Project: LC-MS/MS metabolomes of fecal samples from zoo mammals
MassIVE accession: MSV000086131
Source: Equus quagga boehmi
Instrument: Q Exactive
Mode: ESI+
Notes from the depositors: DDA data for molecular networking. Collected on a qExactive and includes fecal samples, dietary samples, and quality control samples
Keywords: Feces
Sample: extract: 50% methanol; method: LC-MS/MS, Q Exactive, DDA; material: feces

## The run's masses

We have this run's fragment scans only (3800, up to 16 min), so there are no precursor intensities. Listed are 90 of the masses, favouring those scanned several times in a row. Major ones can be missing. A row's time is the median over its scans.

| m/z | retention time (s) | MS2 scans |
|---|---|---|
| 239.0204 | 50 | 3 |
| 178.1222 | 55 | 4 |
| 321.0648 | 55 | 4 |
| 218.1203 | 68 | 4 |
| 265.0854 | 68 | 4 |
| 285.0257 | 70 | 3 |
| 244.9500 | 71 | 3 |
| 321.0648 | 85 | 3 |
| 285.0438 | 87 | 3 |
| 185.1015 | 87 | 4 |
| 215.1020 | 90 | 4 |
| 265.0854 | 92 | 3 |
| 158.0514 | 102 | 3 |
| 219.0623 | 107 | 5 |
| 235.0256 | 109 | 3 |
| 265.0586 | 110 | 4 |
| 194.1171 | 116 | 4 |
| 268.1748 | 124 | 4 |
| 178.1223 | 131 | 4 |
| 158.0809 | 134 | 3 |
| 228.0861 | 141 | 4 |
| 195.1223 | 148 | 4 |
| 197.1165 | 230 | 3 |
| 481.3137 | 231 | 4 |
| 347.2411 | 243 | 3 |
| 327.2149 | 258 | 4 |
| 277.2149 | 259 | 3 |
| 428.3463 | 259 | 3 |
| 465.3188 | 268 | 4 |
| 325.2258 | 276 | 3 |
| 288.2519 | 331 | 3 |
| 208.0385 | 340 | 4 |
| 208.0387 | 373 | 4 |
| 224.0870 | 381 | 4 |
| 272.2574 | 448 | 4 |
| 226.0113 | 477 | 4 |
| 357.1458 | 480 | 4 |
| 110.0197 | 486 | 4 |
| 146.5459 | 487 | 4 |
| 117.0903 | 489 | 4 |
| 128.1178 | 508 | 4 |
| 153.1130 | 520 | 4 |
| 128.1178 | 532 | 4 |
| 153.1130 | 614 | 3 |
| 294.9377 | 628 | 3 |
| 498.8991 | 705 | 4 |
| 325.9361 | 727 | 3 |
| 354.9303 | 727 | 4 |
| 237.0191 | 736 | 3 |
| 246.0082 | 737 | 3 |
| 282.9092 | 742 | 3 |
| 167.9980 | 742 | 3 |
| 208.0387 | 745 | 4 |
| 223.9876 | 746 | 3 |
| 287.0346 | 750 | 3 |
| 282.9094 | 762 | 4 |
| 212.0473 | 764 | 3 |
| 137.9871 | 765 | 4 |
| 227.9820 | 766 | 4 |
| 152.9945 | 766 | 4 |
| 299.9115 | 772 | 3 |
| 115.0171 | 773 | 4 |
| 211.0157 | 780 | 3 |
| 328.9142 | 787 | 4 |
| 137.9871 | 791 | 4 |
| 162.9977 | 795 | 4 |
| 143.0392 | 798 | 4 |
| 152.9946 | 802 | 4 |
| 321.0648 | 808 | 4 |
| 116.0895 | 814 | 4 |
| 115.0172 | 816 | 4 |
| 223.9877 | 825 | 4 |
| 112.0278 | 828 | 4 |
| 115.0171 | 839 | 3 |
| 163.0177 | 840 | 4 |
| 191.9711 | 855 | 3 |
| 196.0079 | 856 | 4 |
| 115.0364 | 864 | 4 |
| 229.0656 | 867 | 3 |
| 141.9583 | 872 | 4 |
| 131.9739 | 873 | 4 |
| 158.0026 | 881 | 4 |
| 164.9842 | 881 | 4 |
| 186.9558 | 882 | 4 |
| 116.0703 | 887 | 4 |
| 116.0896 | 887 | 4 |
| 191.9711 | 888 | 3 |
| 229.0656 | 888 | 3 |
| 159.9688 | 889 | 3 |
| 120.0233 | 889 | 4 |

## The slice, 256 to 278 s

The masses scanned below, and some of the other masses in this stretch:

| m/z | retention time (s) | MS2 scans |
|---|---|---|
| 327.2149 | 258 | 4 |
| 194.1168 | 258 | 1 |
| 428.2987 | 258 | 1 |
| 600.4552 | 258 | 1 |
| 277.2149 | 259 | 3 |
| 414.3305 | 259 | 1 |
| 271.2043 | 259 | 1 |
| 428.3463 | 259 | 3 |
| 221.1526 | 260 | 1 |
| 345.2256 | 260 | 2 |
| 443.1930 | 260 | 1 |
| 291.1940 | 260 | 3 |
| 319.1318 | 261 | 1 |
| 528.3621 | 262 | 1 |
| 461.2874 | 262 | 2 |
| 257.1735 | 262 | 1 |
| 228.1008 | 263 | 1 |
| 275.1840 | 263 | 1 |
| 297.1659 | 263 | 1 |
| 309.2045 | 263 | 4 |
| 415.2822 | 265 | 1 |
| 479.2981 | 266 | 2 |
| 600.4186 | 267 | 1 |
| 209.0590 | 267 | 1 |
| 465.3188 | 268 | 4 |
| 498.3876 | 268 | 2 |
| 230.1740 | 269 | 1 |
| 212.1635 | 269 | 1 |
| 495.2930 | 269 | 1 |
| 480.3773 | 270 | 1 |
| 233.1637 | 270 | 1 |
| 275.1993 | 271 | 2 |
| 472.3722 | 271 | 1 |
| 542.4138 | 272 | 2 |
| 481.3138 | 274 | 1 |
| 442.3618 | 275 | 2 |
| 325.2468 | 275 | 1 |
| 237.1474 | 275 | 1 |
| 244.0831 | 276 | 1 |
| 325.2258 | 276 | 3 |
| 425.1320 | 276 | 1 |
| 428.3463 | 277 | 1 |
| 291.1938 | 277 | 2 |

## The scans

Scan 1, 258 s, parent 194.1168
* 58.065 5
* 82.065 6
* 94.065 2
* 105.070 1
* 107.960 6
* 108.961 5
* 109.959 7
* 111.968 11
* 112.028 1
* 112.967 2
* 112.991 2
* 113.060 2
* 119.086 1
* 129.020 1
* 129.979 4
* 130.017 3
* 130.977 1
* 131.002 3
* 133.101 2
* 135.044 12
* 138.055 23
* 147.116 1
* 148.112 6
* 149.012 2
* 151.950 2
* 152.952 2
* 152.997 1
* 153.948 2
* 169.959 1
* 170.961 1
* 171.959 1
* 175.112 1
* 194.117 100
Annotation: Likely formula C11H15NO2 ([M+H]+, ion C11H16NO2+).
Peak formulas, by exact mass: 194.117 precursor; 148.112 C10H14N+; 138.055 C7H8NO2+; 135.044 C8H7O2+; 133.101 C10H13+; 119.086 C9H11+; 113.060 C6H9O2+; 94.065 C6H8N+; 82.065 C5H8N+; 58.065 C3H8N+

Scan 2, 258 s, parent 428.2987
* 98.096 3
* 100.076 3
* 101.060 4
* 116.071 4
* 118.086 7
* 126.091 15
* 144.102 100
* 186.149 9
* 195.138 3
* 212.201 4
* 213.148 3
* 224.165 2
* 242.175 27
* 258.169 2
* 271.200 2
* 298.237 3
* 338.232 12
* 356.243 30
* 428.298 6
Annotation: Tentative composition C23H42NO6+.
Peak formulas, by exact mass: 428.298 precursor; 356.243 C19H34NO5+; 338.232 C19H32NO4+; 242.175 C13H24NO3+; 212.201 C13H26NO+; 186.149 C10H20NO2+; 144.102 C7H14NO2+; 126.091 C7H12NO+; 118.086 C5H12NO2+; 116.071 C5H10NO2+

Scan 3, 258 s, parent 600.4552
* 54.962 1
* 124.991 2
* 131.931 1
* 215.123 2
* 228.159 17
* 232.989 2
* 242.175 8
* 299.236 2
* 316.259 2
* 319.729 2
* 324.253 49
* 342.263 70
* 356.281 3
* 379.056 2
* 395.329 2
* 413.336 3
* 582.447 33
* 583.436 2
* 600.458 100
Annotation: Mass differences fit H2O to 582.447. Ranked ion formulas (unconfirmed): C32H62N3O7+ 0.89. If right, neutral C32H61N3O7, [M+H]+. Under C32H62N3O7+: assigned product ions: 582.447 C32H60N3O6+, 413.336 C23H45N2O4+, 342.263 C19H36NO4+, 324.253 C19H34NO3+, 242.175 C13H24NO3+, 228.159 C12H22NO3+.

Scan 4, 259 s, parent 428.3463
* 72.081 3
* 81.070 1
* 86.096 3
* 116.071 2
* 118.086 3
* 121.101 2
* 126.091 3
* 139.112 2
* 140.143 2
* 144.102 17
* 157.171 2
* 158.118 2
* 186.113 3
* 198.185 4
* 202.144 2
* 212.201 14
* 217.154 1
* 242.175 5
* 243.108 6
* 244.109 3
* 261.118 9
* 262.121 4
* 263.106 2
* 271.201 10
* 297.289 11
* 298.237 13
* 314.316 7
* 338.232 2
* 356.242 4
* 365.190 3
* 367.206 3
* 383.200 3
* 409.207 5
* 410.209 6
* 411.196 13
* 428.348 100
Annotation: Likely formula C23H45N3O4 ([M+H]+, ion C23H46N3O4+). A better scan would help confirm this.
Peak formulas, by exact mass: 428.348 precursor; 314.316 C18H40N3O+; 298.237 C17H32NO3+; 297.289 C18H37N2O+; 271.201 C14H27N2O3+; 242.175 C13H24NO3+; 217.154 C10H21N2O3+; 212.201 C13H26NO+; 202.144 C10H20NO3+; 198.185 C12H24NO+; 186.113 C9H16NO3+; 158.118 C8H16NO2+; 157.171 C9H21N2+; 144.102 C7H14NO2+; 140.143 C9H18N+; 139.112 C9H15O+; 126.091 C7H12NO+; 121.101 C9H13+; 118.086 C5H12NO2+; 116.071 C5H10NO2+; 86.096 C5H12N+; 81.070 C6H9+; 72.081 C4H10N+

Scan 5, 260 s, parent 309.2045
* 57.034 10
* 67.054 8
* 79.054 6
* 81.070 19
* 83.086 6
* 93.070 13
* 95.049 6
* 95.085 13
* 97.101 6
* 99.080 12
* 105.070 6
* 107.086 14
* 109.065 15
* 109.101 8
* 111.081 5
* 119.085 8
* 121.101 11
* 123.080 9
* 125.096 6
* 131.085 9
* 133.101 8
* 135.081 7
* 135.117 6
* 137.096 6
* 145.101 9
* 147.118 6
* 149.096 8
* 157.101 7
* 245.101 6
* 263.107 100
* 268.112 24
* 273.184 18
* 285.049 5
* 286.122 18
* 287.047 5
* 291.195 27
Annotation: Composition C18H29O4+; not identified further.
Peak formulas, by exact mass: 291.195 C18H27O3+; 273.184 C18H25O2+; 157.101 C12H13+; 149.096 C10H13O+; 147.118 C11H15+; 145.101 C11H13+; 137.096 C9H13O+; 135.117 C10H15+; 135.081 C9H11O+; 133.101 C10H13+; 131.085 C10H11+; 125.096 C8H13O+; 123.080 C8H11O+; 121.101 C9H13+; 119.085 C9H11+; 111.081 C7H11O+; 109.101 C8H13+; 109.065 C7H9O+; 107.086 C8H11+; 105.070 C8H9+; 99.080 C6H11O+; 97.101 C7H13+; 95.085 C7H11+; 95.049 C6H7O+; 93.070 C7H9+; 83.086 C6H11+; 81.070 C6H9+; 79.054 C6H7+; 67.054 C5H7+; 57.034 C3H5O+

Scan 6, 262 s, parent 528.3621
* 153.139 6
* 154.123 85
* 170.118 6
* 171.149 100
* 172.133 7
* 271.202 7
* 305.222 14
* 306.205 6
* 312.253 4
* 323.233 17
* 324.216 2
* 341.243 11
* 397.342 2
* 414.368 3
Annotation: By mass alone: 172.133 C9H18NO2+, 171.149 C9H19N2O+, 170.118 C9H16NO2+, 154.123 C9H16NO+, 153.139 C9H17N2+. Ranked ion formulas (unconfirmed): C27H50N3O7+ 0.26.

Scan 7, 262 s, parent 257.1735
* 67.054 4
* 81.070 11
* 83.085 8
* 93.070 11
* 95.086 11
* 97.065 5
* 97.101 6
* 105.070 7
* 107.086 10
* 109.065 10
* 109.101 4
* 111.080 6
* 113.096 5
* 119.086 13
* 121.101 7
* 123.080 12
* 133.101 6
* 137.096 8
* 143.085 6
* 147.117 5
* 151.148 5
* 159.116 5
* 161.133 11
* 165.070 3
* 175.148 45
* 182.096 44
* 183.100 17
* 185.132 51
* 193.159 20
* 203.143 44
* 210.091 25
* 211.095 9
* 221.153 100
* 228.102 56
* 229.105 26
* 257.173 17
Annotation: A weak lead: FA 14:2;O2, C14H24O4, [M+H]+.
Peak formulas, by exact mass: 257.173 precursor; 221.153 C14H21O2+; 203.143 C14H19O+; 193.159 C13H21O+; 185.132 C14H17+; 175.148 C13H19+; 161.133 C12H17+; 159.116 C12H15+; 151.148 C11H19+; 147.117 C11H15+; 143.085 C11H11+; 137.096 C9H13O+; 133.101 C10H13+; 123.080 C8H11O+; 121.101 C9H13+; 119.086 C9H11+; 113.096 C7H13O+; 111.080 C7H11O+; 109.101 C8H13+; 109.065 C7H9O+; 107.086 C8H11+; 105.070 C8H9+; 97.101 C7H13+; 97.065 C6H9O+; 95.086 C7H11+; 93.070 C7H9+; 83.085 C6H11+; 81.070 C6H9+

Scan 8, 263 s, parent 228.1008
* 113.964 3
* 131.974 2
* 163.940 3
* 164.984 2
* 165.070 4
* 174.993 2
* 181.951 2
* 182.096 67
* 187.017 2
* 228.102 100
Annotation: Tentative composition C14H14NO2+.
Peak formulas, by exact mass: 228.102 precursor; 182.096 C13H12N+; 165.070 C13H9+

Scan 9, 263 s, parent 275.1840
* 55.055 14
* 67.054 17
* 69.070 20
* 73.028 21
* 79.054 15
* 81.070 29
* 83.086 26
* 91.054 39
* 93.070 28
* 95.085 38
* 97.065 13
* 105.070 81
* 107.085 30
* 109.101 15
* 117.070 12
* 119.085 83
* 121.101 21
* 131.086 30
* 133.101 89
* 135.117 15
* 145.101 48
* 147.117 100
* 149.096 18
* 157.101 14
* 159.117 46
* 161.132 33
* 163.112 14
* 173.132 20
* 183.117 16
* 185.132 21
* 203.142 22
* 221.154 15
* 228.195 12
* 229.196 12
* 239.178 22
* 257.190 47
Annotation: Likely formula C14H26O5 ([M+H]+, ion C14H27O5+).
Peak formulas, by exact mass: 221.154 C14H21O2+; 203.142 C14H19O+; 185.132 C14H17+; 173.132 C13H17+; 163.112 C11H15O+; 161.132 C12H17+; 159.117 C12H15+; 157.101 C12H13+; 149.096 C10H13O+; 147.117 C11H15+; 145.101 C11H13+; 135.117 C10H15+; 133.101 C10H13+; 131.086 C10H11+; 121.101 C9H13+; 119.085 C9H11+; 117.070 C9H9+; 109.101 C8H13+; 107.085 C8H11+; 105.070 C8H9+; 97.065 C6H9O+; 95.085 C7H11+; 93.070 C7H9+; 91.054 C7H7+; 83.086 C6H11+; 81.070 C6H9+; 79.054 C6H7+; 73.028 C3H5O2+; 69.070 C5H9+; 67.054 C5H7+; 55.055 C4H7+

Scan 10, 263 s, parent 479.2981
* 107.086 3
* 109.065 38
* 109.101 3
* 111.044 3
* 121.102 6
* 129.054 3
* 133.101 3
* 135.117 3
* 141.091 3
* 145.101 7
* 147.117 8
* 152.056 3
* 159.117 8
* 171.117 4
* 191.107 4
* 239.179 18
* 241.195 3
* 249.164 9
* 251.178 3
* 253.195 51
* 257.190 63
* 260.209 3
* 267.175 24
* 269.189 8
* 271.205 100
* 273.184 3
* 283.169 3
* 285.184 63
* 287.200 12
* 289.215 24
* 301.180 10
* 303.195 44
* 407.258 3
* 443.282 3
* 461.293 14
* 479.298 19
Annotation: Likely formula C27H42O7 ([M+H]+, ion C27H43O7+).
Peak formulas, by exact mass: 479.298 precursor; 303.195 C19H27O3+; 301.180 C19H25O3+; 289.215 C19H29O2+; 287.200 C19H27O2+; 285.184 C19H25O2+; 271.205 C19H27O+; 269.189 C19H25O+; 257.190 C18H25O+; 253.195 C19H25+; 249.164 C19H21+; 239.179 C18H23+; 159.117 C12H15+; 147.117 C11H15+; 145.101 C11H13+; 121.102 C9H13+; 109.065 C7H9O+

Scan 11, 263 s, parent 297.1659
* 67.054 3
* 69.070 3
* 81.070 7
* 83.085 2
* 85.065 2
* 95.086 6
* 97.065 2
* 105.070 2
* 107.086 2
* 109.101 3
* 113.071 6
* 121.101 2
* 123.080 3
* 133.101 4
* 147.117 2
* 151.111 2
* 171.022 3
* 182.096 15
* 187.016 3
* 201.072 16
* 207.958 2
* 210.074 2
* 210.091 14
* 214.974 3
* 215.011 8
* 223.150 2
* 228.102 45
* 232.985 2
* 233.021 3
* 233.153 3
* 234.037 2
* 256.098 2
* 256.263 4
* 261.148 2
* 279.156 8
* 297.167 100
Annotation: Elutes with scan 9, and the two masses fit one molecule, C14H26O5, as [M+H]+ there and [M+Na]+ here. The ion is then C14H26NaO5+.

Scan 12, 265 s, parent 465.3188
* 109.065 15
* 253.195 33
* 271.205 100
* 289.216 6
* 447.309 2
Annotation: Composition C27H45O6+; not identified further.
Peak formulas, by exact mass: 289.216 C19H29O2+; 271.205 C19H27O+; 253.195 C19H25+; 109.065 C7H9O+

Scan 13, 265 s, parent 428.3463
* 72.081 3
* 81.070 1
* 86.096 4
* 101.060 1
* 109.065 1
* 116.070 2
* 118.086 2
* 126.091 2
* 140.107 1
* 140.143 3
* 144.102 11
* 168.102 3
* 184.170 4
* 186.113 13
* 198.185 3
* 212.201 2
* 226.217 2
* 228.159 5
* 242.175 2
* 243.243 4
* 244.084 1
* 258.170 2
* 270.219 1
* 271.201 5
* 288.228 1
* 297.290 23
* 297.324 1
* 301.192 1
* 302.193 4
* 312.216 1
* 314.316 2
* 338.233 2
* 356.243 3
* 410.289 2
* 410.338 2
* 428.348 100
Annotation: Likely formula C23H45N3O4 ([M+H]+, ion C23H46N3O4+).
Peak formulas, by exact mass: 428.348 precursor; 410.338 C23H44N3O3+; 314.316 C18H40N3O+; 297.290 C18H37N2O+; 271.201 C14H27N2O3+; 258.170 C13H24NO4+; 243.243 C14H31N2O+; 242.175 C13H24NO3+; 228.159 C12H22NO3+; 226.217 C14H28NO+; 212.201 C13H26NO+; 198.185 C12H24NO+; 186.113 C9H16NO3+; 184.170 C11H22NO+; 168.102 C9H14NO2+; 144.102 C7H14NO2+; 140.143 C9H18N+; 126.091 C7H12NO+; 118.086 C5H12NO2+; 116.070 C5H10NO2+; 86.096 C5H12N+; 72.081 C4H10N+

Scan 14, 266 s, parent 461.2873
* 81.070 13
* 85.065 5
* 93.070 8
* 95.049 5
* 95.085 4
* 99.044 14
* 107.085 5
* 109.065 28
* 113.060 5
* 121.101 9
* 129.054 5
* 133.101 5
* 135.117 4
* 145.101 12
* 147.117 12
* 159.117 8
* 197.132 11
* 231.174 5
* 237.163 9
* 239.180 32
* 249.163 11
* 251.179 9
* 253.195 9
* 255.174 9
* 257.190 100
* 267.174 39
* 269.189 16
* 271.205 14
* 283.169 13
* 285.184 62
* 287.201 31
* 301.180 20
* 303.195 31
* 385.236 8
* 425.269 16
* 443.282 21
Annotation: Composition C27H41O6+; not identified further.
Peak formulas, by exact mass: 425.269 C27H37O4+; 385.236 C24H33O4+; 303.195 C19H27O3+; 301.180 C19H25O3+; 287.201 C19H27O2+; 285.184 C19H25O2+; 283.169 C19H23O2+; 271.205 C19H27O+; 269.189 C19H25O+; 267.174 C19H23O+; 257.190 C18H25O+; 255.174 C18H23O+; 253.195 C19H25+; 251.179 C19H23+; 249.163 C19H21+; 239.180 C18H23+; 237.163 C18H21+; 231.174 C16H23O+; 197.132 C15H17+; 159.117 C12H15+; 147.117 C11H15+; 145.101 C11H13+; 135.117 C10H15+; 133.101 C10H13+; 129.054 C6H9O3+; 121.101 C9H13+; 113.060 C6H9O2+; 109.065 C7H9O+; 107.085 C8H11+; 99.044 C5H7O2+; 95.085 C7H11+; 95.049 C6H7O+; 93.070 C7H9+; 85.065 C5H9O+; 81.070 C6H9+

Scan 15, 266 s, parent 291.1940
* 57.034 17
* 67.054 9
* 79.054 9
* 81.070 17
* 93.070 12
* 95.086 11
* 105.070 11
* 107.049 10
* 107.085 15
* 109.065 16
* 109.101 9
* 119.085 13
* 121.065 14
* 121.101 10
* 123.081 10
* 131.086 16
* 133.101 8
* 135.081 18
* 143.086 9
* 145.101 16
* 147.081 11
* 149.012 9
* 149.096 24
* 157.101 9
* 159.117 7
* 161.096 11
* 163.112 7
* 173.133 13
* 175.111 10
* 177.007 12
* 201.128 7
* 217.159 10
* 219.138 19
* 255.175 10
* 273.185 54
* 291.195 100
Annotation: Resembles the [M+H-2H2O]+ spectrum of FA 18:2;O3 (m/z 293.2111); the precursor differs by -H2. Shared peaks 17, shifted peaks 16. That gives C18H27O3+. The link is tentative.
Peak formulas, by exact mass: 291.195 precursor; 273.185 C18H25O2+; 255.175 C18H23O+; 173.133 C13H17+; 163.112 C11H15O+; 161.096 C11H13O+; 159.117 C12H15+; 157.101 C12H13+; 149.096 C10H13O+; 147.081 C10H11O+; 145.101 C11H13+; 143.086 C11H11+; 135.081 C9H11O+; 133.101 C10H13+; 131.086 C10H11+; 123.081 C8H11O+; 121.101 C9H13+; 121.065 C8H9O+; 119.085 C9H11+; 109.101 C8H13+; 109.065 C7H9O+; 107.085 C8H11+; 107.049 C7H7O+; 105.070 C8H9+; 95.086 C7H11+; 93.070 C7H9+; 81.070 C6H9+; 79.054 C6H7+; 67.054 C5H7+

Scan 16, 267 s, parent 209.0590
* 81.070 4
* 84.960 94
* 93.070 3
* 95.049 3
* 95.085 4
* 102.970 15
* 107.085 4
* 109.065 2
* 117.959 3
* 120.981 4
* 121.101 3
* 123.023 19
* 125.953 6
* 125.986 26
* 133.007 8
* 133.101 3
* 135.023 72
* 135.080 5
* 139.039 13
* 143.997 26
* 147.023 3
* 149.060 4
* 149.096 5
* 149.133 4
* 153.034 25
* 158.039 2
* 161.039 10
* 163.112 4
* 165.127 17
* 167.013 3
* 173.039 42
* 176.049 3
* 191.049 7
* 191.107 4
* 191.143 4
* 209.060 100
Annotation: Reads as calcium adduct ion (CaC8H13N2O2+). A better scan would help confirm this.

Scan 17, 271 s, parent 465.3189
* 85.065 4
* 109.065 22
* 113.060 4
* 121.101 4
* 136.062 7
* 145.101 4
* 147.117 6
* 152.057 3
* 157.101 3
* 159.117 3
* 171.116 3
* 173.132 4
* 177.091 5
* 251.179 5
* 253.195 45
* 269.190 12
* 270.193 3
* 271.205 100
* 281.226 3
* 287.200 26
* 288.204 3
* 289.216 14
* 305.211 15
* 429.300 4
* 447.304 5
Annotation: Composition C27H45O6+; not identified further.
Peak formulas, by exact mass: 429.300 C27H41O4+; 305.211 C19H29O3+; 289.216 C19H29O2+; 287.200 C19H27O2+; 271.205 C19H27O+; 253.195 C19H25+; 251.179 C19H23+; 177.091 C11H13O2+; 147.117 C11H15+; 109.065 C7H9O+

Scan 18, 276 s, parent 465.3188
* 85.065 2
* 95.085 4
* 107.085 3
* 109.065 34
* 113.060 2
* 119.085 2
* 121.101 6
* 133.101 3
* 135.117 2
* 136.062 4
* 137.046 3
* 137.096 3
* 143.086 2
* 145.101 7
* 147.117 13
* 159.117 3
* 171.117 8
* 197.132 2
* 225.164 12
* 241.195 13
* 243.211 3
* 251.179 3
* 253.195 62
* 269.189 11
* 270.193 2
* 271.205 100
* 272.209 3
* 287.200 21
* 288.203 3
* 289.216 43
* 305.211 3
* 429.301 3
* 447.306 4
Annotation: Composition C27H45O6+; not identified further.
Peak formulas, by exact mass: 289.216 C19H29O2+; 287.200 C19H27O2+; 271.205 C19H27O+; 253.195 C19H25+; 241.195 C18H25+; 225.164 C17H21+; 171.117 C13H15+; 147.117 C11H15+; 145.101 C11H13+; 121.101 C9H13+; 109.065 C7H9O+

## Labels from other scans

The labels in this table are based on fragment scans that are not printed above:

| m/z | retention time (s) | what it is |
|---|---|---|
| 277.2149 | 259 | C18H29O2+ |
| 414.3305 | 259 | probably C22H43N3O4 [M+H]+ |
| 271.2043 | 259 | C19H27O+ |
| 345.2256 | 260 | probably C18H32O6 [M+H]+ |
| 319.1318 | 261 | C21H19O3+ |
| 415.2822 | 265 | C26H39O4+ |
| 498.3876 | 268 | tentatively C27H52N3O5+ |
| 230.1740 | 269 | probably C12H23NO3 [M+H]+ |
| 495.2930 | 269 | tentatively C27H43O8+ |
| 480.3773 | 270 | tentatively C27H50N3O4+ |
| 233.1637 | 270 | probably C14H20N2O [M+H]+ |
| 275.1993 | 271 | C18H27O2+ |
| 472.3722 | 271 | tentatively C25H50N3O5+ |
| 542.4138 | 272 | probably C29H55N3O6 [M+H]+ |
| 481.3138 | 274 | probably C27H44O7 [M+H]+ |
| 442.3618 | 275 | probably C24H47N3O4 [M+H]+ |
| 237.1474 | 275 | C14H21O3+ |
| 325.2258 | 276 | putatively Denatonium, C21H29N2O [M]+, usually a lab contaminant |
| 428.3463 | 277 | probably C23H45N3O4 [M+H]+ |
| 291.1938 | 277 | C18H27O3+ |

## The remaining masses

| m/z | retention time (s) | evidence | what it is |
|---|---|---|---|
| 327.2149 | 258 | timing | probably [M+H-H2O]+ of the molecule that gives 345.2256 (C18H32O6) |
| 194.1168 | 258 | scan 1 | probably C11H15NO2 [M+H]+ |
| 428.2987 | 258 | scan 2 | tentatively C23H42NO6+ |
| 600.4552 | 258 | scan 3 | not assigned |
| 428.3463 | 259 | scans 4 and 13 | probably C23H45N3O4 [M+H]+ |
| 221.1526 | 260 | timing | probably [M+H-2H2O]+ of the molecule that gives 257.1735 (tentatively FA 14:2;O2) |
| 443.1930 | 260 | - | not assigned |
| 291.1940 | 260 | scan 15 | C18H27O3+ |
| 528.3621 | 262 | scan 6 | not assigned |
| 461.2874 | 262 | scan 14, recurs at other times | C27H41O6+ (perhaps background, or a peak's tail) |
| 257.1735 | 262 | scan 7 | tentatively FA 14:2;O2, C14H24O4 [M+H]+ |
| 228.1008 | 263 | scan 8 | tentatively C14H14NO2+ |
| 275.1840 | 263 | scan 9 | probably C14H26O5 [M+H]+ |
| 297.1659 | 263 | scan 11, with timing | probably [M+Na]+ of the molecule that gives 275.1840 (C14H26O5) |
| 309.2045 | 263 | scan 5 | C18H29O4+ |
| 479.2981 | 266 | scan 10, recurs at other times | probably C27H42O7 [M+H]+ (perhaps background, or a peak's tail) |
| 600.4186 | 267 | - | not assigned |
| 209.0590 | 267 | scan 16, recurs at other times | probably a calcium adduct ion (perhaps background, or a peak's tail) |
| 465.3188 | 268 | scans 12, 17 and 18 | C27H45O6+ |
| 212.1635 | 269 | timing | probably [M+H-H2O]+ of the molecule that gives 230.1740 (C12H23NO3) |
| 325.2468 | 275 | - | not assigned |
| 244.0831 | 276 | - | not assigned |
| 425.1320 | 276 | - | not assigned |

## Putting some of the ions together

- At 260 s, 2 masses probably come from one molecule, C18H32O6: 345.2256 [M+H]+ and 327.2149 [M+H-H2O]+.
- At 262 s, 2 masses probably come from one molecule, tentatively FA 14:2;O2 (C14H24O4): 257.1735 [M+H]+ and 221.1526 [M+H-2H2O]+.
- At 263 s, 2 masses probably come from one molecule, C14H26O5: 275.1840 [M+H]+ and 297.1659 [M+Na]+.
- At 269 s, 2 masses probably come from one molecule, C12H23NO3: 230.1740 [M+H]+ and 212.1635 [M+H-H2O]+.